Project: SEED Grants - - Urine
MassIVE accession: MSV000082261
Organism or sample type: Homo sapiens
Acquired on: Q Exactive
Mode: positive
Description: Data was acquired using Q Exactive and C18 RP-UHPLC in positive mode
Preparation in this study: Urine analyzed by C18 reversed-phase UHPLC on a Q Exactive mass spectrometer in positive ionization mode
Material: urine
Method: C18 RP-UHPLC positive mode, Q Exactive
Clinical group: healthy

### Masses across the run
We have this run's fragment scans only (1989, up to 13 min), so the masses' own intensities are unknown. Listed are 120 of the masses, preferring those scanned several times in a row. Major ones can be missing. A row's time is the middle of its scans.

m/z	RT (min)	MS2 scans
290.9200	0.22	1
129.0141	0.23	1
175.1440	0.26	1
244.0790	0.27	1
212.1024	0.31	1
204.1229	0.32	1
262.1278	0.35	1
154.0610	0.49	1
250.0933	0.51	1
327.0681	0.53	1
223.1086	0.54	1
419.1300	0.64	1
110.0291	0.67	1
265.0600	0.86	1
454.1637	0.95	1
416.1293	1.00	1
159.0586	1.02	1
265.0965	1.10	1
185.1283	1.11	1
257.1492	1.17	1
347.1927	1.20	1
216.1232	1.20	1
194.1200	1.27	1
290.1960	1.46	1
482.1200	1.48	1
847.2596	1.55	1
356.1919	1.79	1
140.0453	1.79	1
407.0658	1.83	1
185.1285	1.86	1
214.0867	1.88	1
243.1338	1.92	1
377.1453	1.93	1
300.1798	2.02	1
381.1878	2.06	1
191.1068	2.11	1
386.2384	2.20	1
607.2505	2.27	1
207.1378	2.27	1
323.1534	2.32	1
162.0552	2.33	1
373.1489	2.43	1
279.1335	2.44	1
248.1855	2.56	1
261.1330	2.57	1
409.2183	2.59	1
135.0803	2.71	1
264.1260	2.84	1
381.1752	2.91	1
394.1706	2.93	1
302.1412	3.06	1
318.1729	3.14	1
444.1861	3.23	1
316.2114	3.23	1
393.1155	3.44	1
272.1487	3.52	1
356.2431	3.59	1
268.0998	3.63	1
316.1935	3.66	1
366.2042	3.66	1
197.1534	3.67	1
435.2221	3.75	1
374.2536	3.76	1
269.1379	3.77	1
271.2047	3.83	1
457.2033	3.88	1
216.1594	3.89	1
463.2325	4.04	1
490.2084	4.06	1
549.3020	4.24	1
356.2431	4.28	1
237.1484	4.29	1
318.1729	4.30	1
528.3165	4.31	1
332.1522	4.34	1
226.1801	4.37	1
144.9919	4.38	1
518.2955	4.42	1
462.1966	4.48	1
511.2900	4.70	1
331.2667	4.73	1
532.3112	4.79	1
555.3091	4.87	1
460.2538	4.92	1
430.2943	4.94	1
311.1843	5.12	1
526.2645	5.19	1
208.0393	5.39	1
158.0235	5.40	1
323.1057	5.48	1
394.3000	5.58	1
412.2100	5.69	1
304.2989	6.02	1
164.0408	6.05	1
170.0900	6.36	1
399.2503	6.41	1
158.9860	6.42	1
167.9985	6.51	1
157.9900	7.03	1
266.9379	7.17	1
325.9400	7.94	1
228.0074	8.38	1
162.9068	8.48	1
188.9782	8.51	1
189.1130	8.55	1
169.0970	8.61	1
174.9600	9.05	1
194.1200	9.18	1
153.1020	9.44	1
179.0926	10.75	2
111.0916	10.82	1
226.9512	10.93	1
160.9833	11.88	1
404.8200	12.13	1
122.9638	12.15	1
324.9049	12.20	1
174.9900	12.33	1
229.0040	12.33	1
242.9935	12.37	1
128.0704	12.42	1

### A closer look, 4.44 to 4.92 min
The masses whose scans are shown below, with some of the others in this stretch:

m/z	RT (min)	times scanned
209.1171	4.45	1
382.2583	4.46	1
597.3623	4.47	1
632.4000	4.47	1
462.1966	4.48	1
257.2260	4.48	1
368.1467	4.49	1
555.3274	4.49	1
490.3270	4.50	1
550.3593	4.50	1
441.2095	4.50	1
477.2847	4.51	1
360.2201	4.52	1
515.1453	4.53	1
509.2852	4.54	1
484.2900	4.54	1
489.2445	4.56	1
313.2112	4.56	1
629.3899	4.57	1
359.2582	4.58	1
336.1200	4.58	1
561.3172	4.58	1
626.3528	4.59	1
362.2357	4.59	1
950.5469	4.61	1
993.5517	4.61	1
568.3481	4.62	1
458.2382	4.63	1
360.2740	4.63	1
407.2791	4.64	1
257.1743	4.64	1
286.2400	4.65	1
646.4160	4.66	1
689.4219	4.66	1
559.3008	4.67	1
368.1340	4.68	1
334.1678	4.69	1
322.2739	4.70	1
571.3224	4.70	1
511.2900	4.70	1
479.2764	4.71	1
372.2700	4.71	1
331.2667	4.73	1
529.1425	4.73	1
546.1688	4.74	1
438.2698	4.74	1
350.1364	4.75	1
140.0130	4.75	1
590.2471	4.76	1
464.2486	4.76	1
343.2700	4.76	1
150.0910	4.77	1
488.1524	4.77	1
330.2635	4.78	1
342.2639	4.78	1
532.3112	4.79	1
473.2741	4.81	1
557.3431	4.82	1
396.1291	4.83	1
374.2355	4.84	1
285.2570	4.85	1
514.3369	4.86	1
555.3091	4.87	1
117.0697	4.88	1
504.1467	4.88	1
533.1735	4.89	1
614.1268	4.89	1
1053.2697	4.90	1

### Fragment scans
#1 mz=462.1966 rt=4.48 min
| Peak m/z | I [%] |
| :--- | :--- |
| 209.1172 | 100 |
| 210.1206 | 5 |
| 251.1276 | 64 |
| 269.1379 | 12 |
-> Likely formula C20H28O11 ([M+NH4]+, ion C20H32NO11+).
Assigned peaks: 209.1172 C12H17O3+; 251.1276 C14H19O4+; 269.1379 C14H21O5+

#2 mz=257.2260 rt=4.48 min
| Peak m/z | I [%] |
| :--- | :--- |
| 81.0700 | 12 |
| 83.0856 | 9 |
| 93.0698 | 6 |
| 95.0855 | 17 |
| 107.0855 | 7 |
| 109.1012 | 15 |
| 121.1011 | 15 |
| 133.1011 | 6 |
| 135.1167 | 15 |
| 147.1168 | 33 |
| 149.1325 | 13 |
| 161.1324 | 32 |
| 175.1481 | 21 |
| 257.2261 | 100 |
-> The ion is C19H29+. Class: Steroids and steroid derivatives.
Assigned peaks: 81.0700 C6H9+; 83.0856 C6H11+; 93.0698 C7H9+; 95.0855 C7H11+; 107.0855 C8H11+; 109.1012 C8H13+; 121.1011 C9H13+; 133.1011 C10H13+; 135.1167 C10H15+; 147.1168 C11H15+; 149.1325 C11H17+; 161.1324 C12H17+; 175.1481 C13H19+; 257.2261 C19H29+ (precursor)

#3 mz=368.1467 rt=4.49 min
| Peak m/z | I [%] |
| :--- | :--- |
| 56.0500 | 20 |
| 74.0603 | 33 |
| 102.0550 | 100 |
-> Formula candidates: C19H23NNaO5+, score 0.21. By mass alone: 102.0550 C4H8NO2+, 74.0603 C3H8NO+, 56.0500 C3H6N+.

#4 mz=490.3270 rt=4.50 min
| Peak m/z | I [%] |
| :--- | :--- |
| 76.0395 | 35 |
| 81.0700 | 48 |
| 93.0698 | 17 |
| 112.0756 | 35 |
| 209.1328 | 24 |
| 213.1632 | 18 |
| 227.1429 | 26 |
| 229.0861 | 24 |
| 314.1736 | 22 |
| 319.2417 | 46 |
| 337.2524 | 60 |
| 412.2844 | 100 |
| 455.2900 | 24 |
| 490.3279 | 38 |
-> Tentative composition C27H44N3O5+.
Assigned peaks: 76.0395 C2H6NO2+; 81.0700 C6H9+; 93.0698 C7H9+; 112.0756 C6H10NO+; 209.1328 C16H17+; 213.1632 C16H21+; 227.1429 C16H19O+; 229.0861 C14H13O3+; 319.2417 C24H31+; 337.2524 C24H33O+; 412.2844 C26H38NO3+; 455.2900 C27H39N2O4+; 490.3279 C27H44N3O5+ (precursor)

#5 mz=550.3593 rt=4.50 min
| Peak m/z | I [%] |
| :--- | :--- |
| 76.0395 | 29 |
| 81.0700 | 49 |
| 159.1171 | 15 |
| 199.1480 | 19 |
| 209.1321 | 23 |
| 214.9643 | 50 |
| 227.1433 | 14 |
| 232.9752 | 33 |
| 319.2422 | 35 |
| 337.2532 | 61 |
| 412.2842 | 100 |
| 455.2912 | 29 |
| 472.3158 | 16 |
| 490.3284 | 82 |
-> By mass alone: 159.1171 C12H15+, 81.0700 C6H9+, 76.0395 C2H6NO2+.

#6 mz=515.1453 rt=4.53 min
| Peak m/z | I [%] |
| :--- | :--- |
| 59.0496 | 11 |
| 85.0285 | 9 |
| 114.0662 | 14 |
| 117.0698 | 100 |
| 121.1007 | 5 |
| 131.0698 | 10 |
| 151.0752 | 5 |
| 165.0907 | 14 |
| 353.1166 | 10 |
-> By mass alone: 117.0698 C9H9+, 114.0662 C4H8N3O+, 85.0285 C4H5O2+, 59.0496 C3H7O+.

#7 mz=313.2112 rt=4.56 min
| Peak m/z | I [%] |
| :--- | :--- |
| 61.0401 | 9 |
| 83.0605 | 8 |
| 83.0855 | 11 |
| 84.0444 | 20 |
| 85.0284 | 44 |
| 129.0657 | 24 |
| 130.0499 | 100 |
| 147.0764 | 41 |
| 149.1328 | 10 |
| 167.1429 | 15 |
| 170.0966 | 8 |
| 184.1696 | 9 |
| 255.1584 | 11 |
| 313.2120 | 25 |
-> The ion is C16H29N2O4+. Class: Carboxylic acids and derivatives.
Assigned peaks: 83.0605 C4H7N2+; 83.0855 C6H11+; 84.0444 C4H6NO+; 85.0284 C4H5O2+; 129.0657 C5H9N2O2+; 130.0499 C5H8NO3+; 147.0764 C5H11N2O3+; 149.1328 C11H17+; 167.1429 C11H19O+; 170.0966 C12H12N+; 184.1696 C11H22NO+; 255.1584 C14H23O4+; 313.2120 C16H29N2O4+ (precursor)

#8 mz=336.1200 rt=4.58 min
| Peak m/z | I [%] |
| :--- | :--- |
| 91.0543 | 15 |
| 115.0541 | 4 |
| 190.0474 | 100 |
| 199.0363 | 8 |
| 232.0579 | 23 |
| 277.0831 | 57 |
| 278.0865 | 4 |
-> Likely formula C18H16F3NO2 ([M+H]+, ion C18H17F3NO2+).
Assigned peaks: 91.0543 C7H7+; 115.0541 C9H7+; 190.0474 C8H7F3NO+; 232.0579 C10H9F3NO2+; 277.0831 C16H12F3O+

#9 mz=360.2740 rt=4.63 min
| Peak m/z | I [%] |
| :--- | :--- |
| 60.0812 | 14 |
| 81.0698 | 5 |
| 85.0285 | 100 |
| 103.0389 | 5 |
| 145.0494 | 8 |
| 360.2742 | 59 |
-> Fragments are those of a acylcarnitine. Mass fits CAR 12:0;O, C19H37NO5, as [M+H]+. Only the carbons, unsaturation and extra oxygens of the chain are known.
Assigned peaks: 60.0812 C3H10N+; 81.0698 C6H9+; 85.0285 C4H5O2+; 103.0389 C4H7O3+; 145.0494 C6H9O4+; 360.2742 C19H38NO5+ (precursor)

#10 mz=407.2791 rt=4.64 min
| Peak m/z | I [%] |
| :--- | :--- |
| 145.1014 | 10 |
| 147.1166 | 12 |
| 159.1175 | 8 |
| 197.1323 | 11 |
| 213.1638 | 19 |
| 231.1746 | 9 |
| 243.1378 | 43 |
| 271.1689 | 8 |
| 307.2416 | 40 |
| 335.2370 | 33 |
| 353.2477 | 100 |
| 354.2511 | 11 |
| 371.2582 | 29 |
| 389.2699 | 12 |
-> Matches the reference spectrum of 3-alpha-7-beta-12-keto. Formula C24H38O5, ion [M+H]+, structure CC(CCC(=O)O)C1CCC2C3C(O)CC4CC(O)CCC4(C)C3CC(=O)C12C. Compound class: Lipids and lipid-like molecules > Steroids and steroid derivatives.
Assigned peaks: 145.1014 C11H13+; 147.1166 C11H15+; 159.1175 C12H15+; 197.1323 C15H17+; 213.1638 C16H21+; 231.1746 C16H23O+; 307.2416 C23H31+; 335.2370 C24H31O+; 353.2477 C24H33O2+; 371.2582 C24H35O3+; 389.2699 C24H37O4+

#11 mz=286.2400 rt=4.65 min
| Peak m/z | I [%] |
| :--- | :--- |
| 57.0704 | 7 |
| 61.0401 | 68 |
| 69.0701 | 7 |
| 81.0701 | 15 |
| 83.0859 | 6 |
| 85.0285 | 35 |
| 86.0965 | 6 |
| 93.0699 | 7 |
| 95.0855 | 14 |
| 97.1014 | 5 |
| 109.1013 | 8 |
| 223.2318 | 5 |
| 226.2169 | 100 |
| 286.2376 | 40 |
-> By mass alone: 86.0965 C5H12N+, 85.0285 C4H5O2+, 83.0859 C6H11+, 81.0701 C6H9+, 69.0701 C5H9+, 57.0704 C4H9+.

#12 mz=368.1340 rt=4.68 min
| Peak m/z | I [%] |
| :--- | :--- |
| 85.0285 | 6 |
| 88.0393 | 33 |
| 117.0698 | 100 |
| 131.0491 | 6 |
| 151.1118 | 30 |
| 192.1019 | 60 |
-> Tentative composition C17H22NO8+.
Assigned peaks: 85.0285 C4H5O2+; 88.0393 C3H6NO2+; 117.0698 C9H9+; 131.0491 C9H7O+; 151.1118 C10H15O+; 192.1019 C11H14NO2+

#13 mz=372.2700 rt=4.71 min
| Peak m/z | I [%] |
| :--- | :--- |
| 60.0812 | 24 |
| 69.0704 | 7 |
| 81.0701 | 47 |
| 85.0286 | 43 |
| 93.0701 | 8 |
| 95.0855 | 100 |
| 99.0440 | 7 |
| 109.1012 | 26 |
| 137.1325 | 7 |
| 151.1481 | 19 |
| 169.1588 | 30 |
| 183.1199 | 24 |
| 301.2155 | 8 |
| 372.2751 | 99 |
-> By mass alone: 169.1588 C11H21O+, 151.1481 C11H19+, 137.1325 C10H17+, 109.1012 C8H13+, 99.0440 C5H7O2+, 95.0855 C7H11+, 93.0701 C7H9+, 85.0286 C4H5O2+, 81.0701 C6H9+, 69.0704 C5H9+, 60.0812 C3H10N+. Often a marker: 85.0286 (the acylcarnitine marker); isomers are possible.

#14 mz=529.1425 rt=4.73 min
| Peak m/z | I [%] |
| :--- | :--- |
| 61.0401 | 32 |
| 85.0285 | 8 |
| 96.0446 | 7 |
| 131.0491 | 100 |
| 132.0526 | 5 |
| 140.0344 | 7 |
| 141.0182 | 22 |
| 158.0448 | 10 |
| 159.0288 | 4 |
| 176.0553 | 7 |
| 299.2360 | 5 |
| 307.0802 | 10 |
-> Formula candidates: C23H26N2NaO11+, score 0.27; C19H30ClN2O13+, score 0.14. By mass alone: 158.0448 C6H8NO4+, 141.0182 C6H5O4+, 140.0344 C6H6NO3+, 96.0446 C5H6NO+, 85.0285 C4H5O2+.

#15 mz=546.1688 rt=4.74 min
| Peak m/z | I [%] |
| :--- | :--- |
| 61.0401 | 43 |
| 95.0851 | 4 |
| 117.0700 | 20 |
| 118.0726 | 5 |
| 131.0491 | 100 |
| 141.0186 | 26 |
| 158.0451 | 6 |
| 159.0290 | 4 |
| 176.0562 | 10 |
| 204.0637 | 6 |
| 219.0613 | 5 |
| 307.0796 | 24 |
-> By mass alone: 141.0186 C6H5O4+, 117.0700 C9H9+.

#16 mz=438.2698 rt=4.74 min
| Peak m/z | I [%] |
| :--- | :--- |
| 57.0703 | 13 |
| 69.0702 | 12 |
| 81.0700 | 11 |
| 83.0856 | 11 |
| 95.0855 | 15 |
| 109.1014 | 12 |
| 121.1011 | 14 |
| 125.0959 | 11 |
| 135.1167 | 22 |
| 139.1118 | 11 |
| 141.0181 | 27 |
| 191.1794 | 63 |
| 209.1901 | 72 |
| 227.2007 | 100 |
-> Likely formula C20H36O9 ([M+NH4]+, ion C20H40NO9+). Class: Fatty Acyls.
Assigned peaks: 57.0703 C4H9+; 69.0702 C5H9+; 81.0700 C6H9+; 83.0856 C6H11+; 95.0855 C7H11+; 109.1014 C8H13+; 121.1011 C9H13+; 125.0959 C8H13O+; 135.1167 C10H15+; 139.1118 C9H15O+; 141.0181 C6H5O4+; 191.1794 C14H23+; 209.1901 C14H25O+; 227.2007 C14H27O2+

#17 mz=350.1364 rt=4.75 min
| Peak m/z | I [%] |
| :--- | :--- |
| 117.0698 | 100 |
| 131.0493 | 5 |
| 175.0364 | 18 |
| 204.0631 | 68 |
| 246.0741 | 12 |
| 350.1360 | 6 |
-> Tentative composition C19H21NNaO4+. This ion alone may not settle the call.
Assigned peaks: 117.0698 C9H9+; 131.0493 C9H7O+; 175.0364 C8H8NaO3+; 204.0631 C9H11NNaO3+; 246.0741 C11H13NNaO4+; 350.1360 C19H21NNaO4+ (precursor)

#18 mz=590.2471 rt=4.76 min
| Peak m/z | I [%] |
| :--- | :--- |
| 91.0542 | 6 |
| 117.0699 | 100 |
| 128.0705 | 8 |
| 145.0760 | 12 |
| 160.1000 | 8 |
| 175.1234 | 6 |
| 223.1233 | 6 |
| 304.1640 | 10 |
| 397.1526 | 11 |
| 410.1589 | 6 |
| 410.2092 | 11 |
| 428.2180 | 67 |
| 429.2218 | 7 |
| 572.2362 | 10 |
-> Formula candidates: C30H37N3NaO8+, score 0.29. By mass alone: 145.0760 C9H9N2+, 128.0705 C6H10NO2+, 117.0699 C9H9+, 91.0542 C7H7+.

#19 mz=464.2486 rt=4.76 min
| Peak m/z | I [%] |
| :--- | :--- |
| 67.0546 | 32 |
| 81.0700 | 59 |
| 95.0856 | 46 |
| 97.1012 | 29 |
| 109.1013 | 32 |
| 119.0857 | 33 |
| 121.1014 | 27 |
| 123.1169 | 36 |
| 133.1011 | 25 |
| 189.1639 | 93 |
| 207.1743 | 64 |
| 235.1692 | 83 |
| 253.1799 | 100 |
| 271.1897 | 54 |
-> Likely formula C21H34O10 ([M+NH4]+, ion C21H38NO10+).
Assigned peaks: 67.0546 C5H7+; 81.0700 C6H9+; 95.0856 C7H11+; 97.1012 C7H13+; 109.1013 C8H13+; 119.0857 C9H11+; 121.1014 C9H13+; 123.1169 C9H15+; 133.1011 C10H13+; 189.1639 C14H21+; 207.1743 C14H23O+; 235.1692 C15H23O2+; 253.1799 C15H25O3+; 271.1897 C15H27O4+

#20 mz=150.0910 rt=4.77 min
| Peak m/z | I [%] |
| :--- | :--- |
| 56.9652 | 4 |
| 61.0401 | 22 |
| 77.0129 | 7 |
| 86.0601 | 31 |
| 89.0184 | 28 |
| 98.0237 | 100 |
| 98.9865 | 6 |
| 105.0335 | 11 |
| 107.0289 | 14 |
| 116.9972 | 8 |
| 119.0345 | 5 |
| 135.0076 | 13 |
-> Tentative composition C9H12NO+. This spectrum alone may not be enough to confirm it. Much of the strong signal is not assigned to this ion.

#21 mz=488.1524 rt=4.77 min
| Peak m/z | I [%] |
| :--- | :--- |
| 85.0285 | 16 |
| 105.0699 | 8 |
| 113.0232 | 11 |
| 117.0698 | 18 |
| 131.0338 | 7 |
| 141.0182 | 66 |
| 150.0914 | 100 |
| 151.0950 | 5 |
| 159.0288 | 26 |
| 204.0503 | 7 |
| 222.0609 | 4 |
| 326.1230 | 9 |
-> Formula candidates: C22H27NNaO10+, score 0.14; C24H26NO10+, score 0.09. By mass alone: 159.0288 C6H7O5+, 150.0914 C9H12NO+, 117.0698 C9H9+, 113.0232 C5H5O3+, 105.0699 C8H9+, 85.0285 C4H5O2+.

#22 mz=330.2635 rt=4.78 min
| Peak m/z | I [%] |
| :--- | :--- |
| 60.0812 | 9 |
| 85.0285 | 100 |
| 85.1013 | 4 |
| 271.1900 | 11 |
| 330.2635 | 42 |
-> Fragments are those of a acylcarnitine. Mass fits CAR 11:0, C18H35NO4, as [M+H]+.
Assigned peaks: 60.0812 C3H10N+; 85.0285 C4H5O2+; 85.1013 C6H13+; 271.1900 C15H27O4+; 330.2635 C18H36NO4+ (precursor)

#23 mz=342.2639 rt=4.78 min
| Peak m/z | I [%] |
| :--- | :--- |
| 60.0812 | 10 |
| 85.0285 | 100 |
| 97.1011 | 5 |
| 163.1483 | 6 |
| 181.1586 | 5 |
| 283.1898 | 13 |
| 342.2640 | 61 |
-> Lipid: CAR 12:1 (C19H35NO4, [M+H]+). The chain is known only by its carbons and double bonds.
Assigned peaks: 60.0812 C3H10N+; 85.0285 C4H5O2+; 97.1011 C7H13+; 163.1483 C12H19+; 181.1586 C12H21O+; 283.1898 C16H27O4+; 342.2640 C19H36NO4+ (precursor)

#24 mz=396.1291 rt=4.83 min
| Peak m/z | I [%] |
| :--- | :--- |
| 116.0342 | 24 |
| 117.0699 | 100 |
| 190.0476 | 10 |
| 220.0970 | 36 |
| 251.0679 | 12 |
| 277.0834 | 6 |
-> Precursor loses C6H8O6 to 220.0970. By mass alone: 117.0699 C9H9+, 116.0342 C4H6NO3+.

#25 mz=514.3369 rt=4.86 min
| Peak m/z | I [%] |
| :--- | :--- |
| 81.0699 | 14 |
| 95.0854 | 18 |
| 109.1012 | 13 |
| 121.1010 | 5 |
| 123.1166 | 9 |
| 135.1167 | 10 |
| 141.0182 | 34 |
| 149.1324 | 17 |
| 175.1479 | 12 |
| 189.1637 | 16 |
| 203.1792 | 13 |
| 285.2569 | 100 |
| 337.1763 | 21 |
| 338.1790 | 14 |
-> [M+NH4]+ of C27H44O8; a weak lead is Pregnanediol glucuronide, CC(O)C1CCC2C3CCC4CC(OC5OC(C(=O)O)C(O)C(O)C5O)CCC4(C)C3CCC12C or something close to it. Class: Steroids and steroid derivatives.
Assigned peaks: 81.0699 C6H9+; 95.0854 C7H11+; 109.1012 C8H13+; 121.1010 C9H13+; 123.1166 C9H15+; 135.1167 C10H15+; 141.0182 C6H5O4+; 149.1324 C11H17+; 175.1479 C13H19+; 189.1637 C14H21+; 203.1792 C15H23+; 285.2569 C21H33+

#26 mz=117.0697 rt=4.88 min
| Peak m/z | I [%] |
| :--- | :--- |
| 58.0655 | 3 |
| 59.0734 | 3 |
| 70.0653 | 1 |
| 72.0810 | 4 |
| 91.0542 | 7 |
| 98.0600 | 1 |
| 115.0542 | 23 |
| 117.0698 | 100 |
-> The ion is C9H9+.

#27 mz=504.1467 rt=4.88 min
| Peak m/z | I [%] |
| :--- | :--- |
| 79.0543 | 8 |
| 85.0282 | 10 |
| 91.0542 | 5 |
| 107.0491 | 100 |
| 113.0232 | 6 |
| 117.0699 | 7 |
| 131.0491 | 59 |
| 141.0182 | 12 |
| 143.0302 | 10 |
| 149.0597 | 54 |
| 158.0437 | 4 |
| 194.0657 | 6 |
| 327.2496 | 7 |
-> Formula candidates: C19H26N3O13+, score 0.16. By mass alone: 141.0182 C6H5O4+, 117.0699 C9H9+, 113.0232 C5H5O3+, 107.0491 C7H7O+, 91.0542 C7H7+, 85.0282 C4H5O2+, 79.0543 C6H7+.

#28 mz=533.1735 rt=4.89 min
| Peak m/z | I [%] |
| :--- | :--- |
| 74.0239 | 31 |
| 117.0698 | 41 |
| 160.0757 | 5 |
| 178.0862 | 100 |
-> By mass alone: 117.0698 C9H9+, 74.0239 C2H4NO2+.

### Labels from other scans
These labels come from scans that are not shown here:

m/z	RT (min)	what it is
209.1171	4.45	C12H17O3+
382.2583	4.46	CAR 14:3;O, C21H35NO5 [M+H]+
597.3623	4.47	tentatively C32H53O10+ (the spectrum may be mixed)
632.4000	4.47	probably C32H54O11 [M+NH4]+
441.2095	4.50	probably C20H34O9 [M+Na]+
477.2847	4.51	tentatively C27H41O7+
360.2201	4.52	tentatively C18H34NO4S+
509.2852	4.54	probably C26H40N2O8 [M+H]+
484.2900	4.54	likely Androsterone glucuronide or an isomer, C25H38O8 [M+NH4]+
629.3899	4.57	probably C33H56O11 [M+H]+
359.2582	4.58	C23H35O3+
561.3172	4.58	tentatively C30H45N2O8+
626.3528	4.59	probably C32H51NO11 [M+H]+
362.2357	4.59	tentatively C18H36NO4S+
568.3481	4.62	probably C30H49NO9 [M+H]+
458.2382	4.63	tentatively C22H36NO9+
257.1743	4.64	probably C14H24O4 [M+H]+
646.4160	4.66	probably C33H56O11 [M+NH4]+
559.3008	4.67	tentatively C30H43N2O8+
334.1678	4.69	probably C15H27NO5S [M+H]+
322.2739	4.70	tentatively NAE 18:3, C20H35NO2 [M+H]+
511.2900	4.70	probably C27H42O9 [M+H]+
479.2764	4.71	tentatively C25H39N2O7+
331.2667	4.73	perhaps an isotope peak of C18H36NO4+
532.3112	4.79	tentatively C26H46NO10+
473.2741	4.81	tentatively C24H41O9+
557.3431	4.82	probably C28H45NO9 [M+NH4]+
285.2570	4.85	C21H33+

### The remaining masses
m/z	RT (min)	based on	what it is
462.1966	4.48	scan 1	probably C20H28O11 [M+NH4]+
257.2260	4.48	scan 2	C19H29+
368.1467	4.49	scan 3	not assigned
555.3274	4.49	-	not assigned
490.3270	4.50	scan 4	tentatively C27H44N3O5+
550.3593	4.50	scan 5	not assigned
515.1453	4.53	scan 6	not assigned
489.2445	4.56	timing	probably [M+Na]+ of the molecule that gives 484.2900 (likely Androsterone glucuronide or an isomer)
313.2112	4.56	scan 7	C16H29N2O4+
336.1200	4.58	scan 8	probably C18H16F3NO2 [M+H]+
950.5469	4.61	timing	probably [2M+NH4]+ of the molecule that gives 484.2900 (likely Androsterone glucuronide or an isomer)
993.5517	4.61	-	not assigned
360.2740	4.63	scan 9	CAR 12:0;O, C19H37NO5 [M+H]+
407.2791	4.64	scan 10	putatively 3-alpha-7-beta-12-keto, C24H38O5 [M+H]+
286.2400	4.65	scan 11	not assigned
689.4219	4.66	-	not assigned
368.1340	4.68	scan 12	tentatively C17H22NO8+
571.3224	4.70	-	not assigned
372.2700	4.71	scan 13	not assigned
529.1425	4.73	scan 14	not assigned
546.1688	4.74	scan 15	not assigned
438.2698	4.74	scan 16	probably C20H36O9 [M+NH4]+
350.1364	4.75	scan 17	tentatively C19H21NNaO4+
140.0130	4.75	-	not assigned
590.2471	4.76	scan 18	not assigned
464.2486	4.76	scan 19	probably C21H34O10 [M+NH4]+
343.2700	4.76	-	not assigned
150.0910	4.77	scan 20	tentatively C9H12NO+ (the spectrum may be mixed)
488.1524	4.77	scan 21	not assigned
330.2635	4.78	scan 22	CAR 11:0, C18H35NO4 [M+H]+
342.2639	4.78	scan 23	CAR 12:1, C19H35NO4 [M+H]+
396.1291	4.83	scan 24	not assigned
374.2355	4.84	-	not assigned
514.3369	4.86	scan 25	tentatively Pregnanediol glucuronide or an isomer, C27H44O8 [M+NH4]+
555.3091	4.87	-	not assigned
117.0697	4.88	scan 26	probably C9H9+
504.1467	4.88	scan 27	not assigned
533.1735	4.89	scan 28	not assigned
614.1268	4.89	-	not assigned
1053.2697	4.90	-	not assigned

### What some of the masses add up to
- At 4.54 min, 3 masses probably come from one molecule, likely Androsterone glucuronide or an isomer (C25H38O8): 484.2900 [M+NH4]+, 489.2445 [M+Na]+ and 950.5469 [2M+NH4]+.